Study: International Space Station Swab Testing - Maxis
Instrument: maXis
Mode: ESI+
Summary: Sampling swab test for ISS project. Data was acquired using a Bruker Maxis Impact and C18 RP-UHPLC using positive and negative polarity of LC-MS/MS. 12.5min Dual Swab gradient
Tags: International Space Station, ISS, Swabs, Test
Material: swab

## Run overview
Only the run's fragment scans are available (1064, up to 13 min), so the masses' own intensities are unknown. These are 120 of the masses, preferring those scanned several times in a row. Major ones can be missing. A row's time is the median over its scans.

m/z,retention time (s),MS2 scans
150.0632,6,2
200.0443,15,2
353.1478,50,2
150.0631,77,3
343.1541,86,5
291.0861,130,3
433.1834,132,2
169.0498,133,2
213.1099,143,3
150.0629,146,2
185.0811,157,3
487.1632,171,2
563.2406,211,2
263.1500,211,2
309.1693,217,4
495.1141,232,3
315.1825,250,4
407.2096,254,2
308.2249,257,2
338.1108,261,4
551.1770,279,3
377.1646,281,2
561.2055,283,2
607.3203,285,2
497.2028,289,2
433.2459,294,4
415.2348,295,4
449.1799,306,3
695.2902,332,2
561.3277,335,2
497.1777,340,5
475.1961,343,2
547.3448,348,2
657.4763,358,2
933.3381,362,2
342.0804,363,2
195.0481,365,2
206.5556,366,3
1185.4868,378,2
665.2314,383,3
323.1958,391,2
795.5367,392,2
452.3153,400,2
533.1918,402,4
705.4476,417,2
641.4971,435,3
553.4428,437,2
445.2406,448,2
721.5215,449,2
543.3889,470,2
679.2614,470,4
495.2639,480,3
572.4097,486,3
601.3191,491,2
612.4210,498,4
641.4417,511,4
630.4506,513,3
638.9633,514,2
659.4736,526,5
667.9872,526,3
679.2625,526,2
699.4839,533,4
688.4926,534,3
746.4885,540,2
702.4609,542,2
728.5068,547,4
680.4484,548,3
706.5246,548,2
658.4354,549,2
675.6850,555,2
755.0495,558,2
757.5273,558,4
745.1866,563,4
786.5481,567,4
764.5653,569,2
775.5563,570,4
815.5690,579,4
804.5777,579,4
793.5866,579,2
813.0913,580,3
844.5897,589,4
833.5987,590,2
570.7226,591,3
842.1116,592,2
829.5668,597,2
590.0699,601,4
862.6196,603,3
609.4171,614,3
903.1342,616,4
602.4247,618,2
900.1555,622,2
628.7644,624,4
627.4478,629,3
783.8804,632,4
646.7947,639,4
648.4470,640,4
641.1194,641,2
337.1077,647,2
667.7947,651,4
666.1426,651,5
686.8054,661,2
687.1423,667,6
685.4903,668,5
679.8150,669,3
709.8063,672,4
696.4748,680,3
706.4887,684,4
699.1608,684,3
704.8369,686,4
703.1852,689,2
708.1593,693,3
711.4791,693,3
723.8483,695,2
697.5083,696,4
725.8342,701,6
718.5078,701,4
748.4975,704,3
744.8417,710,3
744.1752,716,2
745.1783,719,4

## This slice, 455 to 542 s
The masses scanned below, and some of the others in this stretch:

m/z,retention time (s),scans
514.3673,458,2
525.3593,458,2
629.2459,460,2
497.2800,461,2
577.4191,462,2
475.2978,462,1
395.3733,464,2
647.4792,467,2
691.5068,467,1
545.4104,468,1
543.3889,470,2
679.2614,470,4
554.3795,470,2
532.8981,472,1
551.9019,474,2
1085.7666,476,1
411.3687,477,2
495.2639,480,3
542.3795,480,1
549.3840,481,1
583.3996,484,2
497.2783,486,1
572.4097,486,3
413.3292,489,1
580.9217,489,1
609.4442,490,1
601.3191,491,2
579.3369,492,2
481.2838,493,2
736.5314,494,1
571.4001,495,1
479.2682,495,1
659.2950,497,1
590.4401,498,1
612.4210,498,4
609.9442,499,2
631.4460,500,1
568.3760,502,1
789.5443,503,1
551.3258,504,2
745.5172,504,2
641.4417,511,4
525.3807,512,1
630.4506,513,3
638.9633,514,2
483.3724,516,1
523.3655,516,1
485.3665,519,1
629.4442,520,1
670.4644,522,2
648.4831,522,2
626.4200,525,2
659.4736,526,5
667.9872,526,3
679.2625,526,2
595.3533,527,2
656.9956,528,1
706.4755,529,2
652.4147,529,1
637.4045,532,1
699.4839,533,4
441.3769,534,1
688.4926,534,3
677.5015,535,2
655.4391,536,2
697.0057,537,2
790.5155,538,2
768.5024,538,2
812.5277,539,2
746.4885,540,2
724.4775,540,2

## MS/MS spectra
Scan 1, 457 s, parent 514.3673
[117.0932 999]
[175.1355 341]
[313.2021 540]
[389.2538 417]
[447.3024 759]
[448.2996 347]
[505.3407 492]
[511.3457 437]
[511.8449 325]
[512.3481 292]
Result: By mass alone: 117.0932 C6H13O2+.

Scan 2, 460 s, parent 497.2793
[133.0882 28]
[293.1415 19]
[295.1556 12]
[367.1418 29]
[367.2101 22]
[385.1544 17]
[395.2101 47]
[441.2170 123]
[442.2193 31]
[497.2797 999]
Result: Mass differences fit C4H8 to 441.2170.

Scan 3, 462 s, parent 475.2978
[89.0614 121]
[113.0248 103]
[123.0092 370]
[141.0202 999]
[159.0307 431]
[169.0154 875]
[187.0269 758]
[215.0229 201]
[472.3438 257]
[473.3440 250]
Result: By mass alone: 113.0248 C5H5O3+, 89.0614 C4H9O2+.

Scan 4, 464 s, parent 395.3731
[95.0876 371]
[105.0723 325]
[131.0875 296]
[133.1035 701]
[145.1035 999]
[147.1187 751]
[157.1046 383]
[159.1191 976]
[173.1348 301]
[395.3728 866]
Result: By mass alone: 95.0876 C7H11+.

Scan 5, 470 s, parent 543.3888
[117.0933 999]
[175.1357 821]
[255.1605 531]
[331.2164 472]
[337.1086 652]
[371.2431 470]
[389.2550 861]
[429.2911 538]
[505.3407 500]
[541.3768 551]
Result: By mass alone: 117.0933 C6H13O2+.

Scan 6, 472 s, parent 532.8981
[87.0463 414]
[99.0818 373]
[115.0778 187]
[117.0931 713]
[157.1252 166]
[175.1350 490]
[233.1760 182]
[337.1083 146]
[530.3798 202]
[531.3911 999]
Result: By mass alone: 117.0931 C6H13O2+.

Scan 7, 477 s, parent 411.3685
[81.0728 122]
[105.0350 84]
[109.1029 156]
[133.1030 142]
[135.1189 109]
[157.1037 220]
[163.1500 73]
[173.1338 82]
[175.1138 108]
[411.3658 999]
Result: By mass alone: 163.1500 C12H19+, 135.1189 C10H15+, 109.1029 C8H13+.

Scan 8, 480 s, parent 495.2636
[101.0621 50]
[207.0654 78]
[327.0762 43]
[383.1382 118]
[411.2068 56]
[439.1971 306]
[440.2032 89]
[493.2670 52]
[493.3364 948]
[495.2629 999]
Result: Tentative composition C30H40O4P+. A better scan would help confirm this.

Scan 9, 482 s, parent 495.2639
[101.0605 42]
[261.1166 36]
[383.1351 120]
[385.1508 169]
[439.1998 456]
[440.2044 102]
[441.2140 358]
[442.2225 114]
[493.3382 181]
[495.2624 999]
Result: Mass differences fit C4H8 to 439.1998. Tentative composition C30H40O4P+. A better scan would help confirm this.

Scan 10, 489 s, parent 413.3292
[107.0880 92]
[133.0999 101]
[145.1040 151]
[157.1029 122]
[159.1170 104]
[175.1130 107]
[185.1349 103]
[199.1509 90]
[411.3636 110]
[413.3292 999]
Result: No annotation.

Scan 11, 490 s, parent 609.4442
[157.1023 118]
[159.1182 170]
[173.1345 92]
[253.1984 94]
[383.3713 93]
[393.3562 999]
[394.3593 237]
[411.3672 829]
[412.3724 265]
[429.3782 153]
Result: Mass differences fit C6H12O6 to 429.3782. Composition C35H61O8+; not identified further. A better scan would help confirm this.

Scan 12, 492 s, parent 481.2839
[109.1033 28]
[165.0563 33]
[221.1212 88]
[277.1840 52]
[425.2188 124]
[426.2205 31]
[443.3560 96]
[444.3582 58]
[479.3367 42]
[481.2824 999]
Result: Mass differences fit C4H8 to 425.2188. Tentative composition C32H37N2O2+. A better scan would help confirm this.
Structure candidates for C32H36N2O2 [M+H]+, most likely first: 4-[4-(4-butoxyanilino)phenyl]-N-(4-butoxyphenyl)aniline, CCCCOc1ccc(Nc2ccc(-c3ccc(Nc4ccc(OCCCC)cc4)cc3)cc2)cc1, p=6%; CCCCn1c2cc3c(=O)c4c(C)cc(C)cc4n(CCCC)c3cc2c(=O)c2c(C)cc(C)cc21, p=5%; 2,5,9-tributyl-12H-quinolino[2,3-b]acridine-7,14-dione, CCCCc1ccc2[nH]c3cc4c(=O)c5cc(CCCC)ccc5n(CCCC)c4cc3c(=O)c2c1, p=3%; not listed, p=86%

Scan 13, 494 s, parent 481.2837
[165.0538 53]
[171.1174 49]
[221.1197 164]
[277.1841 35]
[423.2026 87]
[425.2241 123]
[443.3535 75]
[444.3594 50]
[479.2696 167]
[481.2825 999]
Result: Mass differences fit C4H8 to 425.2241. Tentative composition C32H37N2O2+. A better scan would help confirm this.

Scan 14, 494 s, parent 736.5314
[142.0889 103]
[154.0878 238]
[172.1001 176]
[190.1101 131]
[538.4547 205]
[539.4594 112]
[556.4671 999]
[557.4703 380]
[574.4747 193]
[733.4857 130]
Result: Mass differences fit C6H10O5 to 574.4747, C6H12O6 to 556.4671.

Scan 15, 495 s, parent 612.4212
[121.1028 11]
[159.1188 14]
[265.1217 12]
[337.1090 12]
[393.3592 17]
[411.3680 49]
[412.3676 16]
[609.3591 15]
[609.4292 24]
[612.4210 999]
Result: By mass alone: 121.1028 C9H13+.

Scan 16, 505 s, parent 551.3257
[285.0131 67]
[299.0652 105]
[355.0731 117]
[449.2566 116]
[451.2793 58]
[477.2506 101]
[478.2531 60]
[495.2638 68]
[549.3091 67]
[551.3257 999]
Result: Mass differences fit C4H8 to 495.2638.

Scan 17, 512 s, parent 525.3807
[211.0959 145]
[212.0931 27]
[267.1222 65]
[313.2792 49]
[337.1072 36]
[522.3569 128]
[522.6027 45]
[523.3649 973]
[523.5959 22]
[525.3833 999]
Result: Tentative composition C28H54NaO7+. A better scan would help confirm this.

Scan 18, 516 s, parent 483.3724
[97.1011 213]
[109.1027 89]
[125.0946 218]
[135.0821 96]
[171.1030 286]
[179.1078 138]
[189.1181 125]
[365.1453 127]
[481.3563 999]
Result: By mass alone: 109.1027 C8H13+, 97.1011 C7H13+.

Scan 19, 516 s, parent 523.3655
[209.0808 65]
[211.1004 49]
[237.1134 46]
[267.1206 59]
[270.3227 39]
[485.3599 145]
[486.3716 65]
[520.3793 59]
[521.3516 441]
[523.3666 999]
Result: Tentative composition C28H52NaO7+. A better scan would help confirm this.

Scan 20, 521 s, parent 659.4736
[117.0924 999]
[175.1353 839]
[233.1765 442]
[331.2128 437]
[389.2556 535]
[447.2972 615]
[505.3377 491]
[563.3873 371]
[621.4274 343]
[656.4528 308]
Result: Formula candidates: C36H67O10+ 0.20.

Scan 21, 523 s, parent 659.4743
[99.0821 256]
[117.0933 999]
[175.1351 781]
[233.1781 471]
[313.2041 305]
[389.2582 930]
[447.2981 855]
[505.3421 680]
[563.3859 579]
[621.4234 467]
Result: By mass alone: 117.0933 C6H13O2+. Formula candidates: C36H67O10+ 0.15.

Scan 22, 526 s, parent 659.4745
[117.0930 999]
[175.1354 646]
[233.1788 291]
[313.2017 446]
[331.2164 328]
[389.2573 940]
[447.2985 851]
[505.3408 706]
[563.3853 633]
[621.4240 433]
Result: By mass alone: 117.0930 C6H13O2+. Formula candidates: C36H67O10+ 0.26.

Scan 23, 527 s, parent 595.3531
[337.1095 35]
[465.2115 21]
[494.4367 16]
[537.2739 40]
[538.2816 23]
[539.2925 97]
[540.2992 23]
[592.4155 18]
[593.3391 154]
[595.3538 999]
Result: Mass differences fit C4H8 to 539.2925.

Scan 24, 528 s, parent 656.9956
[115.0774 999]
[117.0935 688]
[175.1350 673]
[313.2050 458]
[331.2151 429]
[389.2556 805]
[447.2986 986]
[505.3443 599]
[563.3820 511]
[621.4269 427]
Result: By mass alone: 115.0774 C6H11O2+.

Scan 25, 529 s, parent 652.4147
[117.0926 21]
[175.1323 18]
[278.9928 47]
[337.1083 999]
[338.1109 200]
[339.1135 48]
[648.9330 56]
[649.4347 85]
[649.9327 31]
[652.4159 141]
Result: Tentative composition C28H62NO15+.

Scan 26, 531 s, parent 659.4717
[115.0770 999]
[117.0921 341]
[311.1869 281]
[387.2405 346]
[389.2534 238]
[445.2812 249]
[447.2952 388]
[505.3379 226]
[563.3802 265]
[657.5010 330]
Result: Formula candidates: C36H67O10+ 0.19.

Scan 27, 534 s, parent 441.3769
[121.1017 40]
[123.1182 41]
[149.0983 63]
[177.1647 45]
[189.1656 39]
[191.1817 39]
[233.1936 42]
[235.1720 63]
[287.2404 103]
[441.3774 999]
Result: [M+H]+ of C30H48O2. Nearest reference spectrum 11-oxo-alpha-amyrin, CC1CCC2(C)CCC3(C)C(=CC(=O)C4C5(C)CCC(O)C(C)(C)C5CCC43C)C2C1C; the fit is partial, so an isomer is as likely. Compound class: Prenol lipids.

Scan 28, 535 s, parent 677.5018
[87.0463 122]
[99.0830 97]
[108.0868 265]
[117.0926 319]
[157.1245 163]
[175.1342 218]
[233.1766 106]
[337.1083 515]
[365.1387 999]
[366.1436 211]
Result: By mass alone: 157.1245 C9H17O2+.

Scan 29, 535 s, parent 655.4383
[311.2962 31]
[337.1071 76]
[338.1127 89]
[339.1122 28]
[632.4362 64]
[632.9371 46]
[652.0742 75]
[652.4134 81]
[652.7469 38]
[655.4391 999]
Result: Unknown.

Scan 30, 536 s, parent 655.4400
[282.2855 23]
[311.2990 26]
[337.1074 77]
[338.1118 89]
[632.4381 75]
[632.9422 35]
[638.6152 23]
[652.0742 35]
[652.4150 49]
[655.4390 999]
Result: No confident match or formula.

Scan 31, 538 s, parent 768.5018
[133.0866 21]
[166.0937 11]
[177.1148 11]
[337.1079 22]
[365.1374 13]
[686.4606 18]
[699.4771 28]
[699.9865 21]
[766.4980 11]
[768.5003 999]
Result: Unassigned.

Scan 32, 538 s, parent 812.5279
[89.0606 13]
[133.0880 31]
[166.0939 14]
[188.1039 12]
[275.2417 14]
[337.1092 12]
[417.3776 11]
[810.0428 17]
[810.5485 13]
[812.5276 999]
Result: By mass alone: 89.0606 C4H9O2+.

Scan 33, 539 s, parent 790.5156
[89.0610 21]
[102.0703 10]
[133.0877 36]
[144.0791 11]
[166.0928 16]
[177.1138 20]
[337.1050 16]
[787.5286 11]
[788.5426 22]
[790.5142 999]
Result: By mass alone: 89.0610 C4H9O2+.

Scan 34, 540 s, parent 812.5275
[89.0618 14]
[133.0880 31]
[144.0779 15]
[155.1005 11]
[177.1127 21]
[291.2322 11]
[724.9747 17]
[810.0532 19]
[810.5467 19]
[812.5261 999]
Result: By mass alone: 89.0618 C4H9O2+.

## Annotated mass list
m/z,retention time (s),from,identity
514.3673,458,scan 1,no label
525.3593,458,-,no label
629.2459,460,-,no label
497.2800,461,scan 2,no label
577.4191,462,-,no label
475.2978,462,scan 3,no label
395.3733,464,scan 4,no label
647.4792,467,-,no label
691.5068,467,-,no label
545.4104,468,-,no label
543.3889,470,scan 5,no label
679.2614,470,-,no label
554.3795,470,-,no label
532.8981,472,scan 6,no label
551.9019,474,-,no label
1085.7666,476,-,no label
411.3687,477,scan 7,no label
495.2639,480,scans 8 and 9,tentatively C30H40O4P+
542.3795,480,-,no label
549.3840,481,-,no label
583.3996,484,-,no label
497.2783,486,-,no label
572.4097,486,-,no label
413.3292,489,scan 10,no label
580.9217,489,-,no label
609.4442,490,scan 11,probably C35H61O8+
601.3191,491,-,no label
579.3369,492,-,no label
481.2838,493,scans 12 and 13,tentatively C32H37N2O2+
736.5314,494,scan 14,no label
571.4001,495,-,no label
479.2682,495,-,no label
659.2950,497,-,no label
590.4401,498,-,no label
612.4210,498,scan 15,no label
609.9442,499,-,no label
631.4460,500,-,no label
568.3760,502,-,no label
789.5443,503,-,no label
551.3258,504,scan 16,no label
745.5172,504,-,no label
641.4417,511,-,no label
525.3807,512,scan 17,tentatively C28H54NaO7+
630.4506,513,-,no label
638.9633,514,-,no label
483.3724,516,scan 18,no label
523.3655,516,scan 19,tentatively C28H52NaO7+
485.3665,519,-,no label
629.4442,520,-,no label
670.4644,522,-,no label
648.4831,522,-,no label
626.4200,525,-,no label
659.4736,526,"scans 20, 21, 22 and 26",no label
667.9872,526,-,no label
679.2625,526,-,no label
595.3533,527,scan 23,no label
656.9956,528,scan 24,no label
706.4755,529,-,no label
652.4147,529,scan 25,tentatively C28H62NO15+
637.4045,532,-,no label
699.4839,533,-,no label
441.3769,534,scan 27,"tentatively 11-oxo-alpha-amyrin or an isomer, C30H48O2 [M+H]+"
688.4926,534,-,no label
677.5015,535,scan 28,no label
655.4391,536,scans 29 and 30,no label
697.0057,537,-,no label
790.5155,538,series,"probably a PEG-type polymer or detergent, in a series 44.026 Da apart in neutral mass"
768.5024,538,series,"probably a PEG-type polymer or detergent, in a series 44.026 Da apart in neutral mass"
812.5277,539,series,"probably a PEG-type polymer or detergent, in a series 44.026 Da apart in neutral mass"
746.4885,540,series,"probably a PEG-type polymer or detergent, in a series 44.026 Da apart in neutral mass"
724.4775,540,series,"probably a PEG-type polymer or detergent, in a series 44.026 Da apart in neutral mass"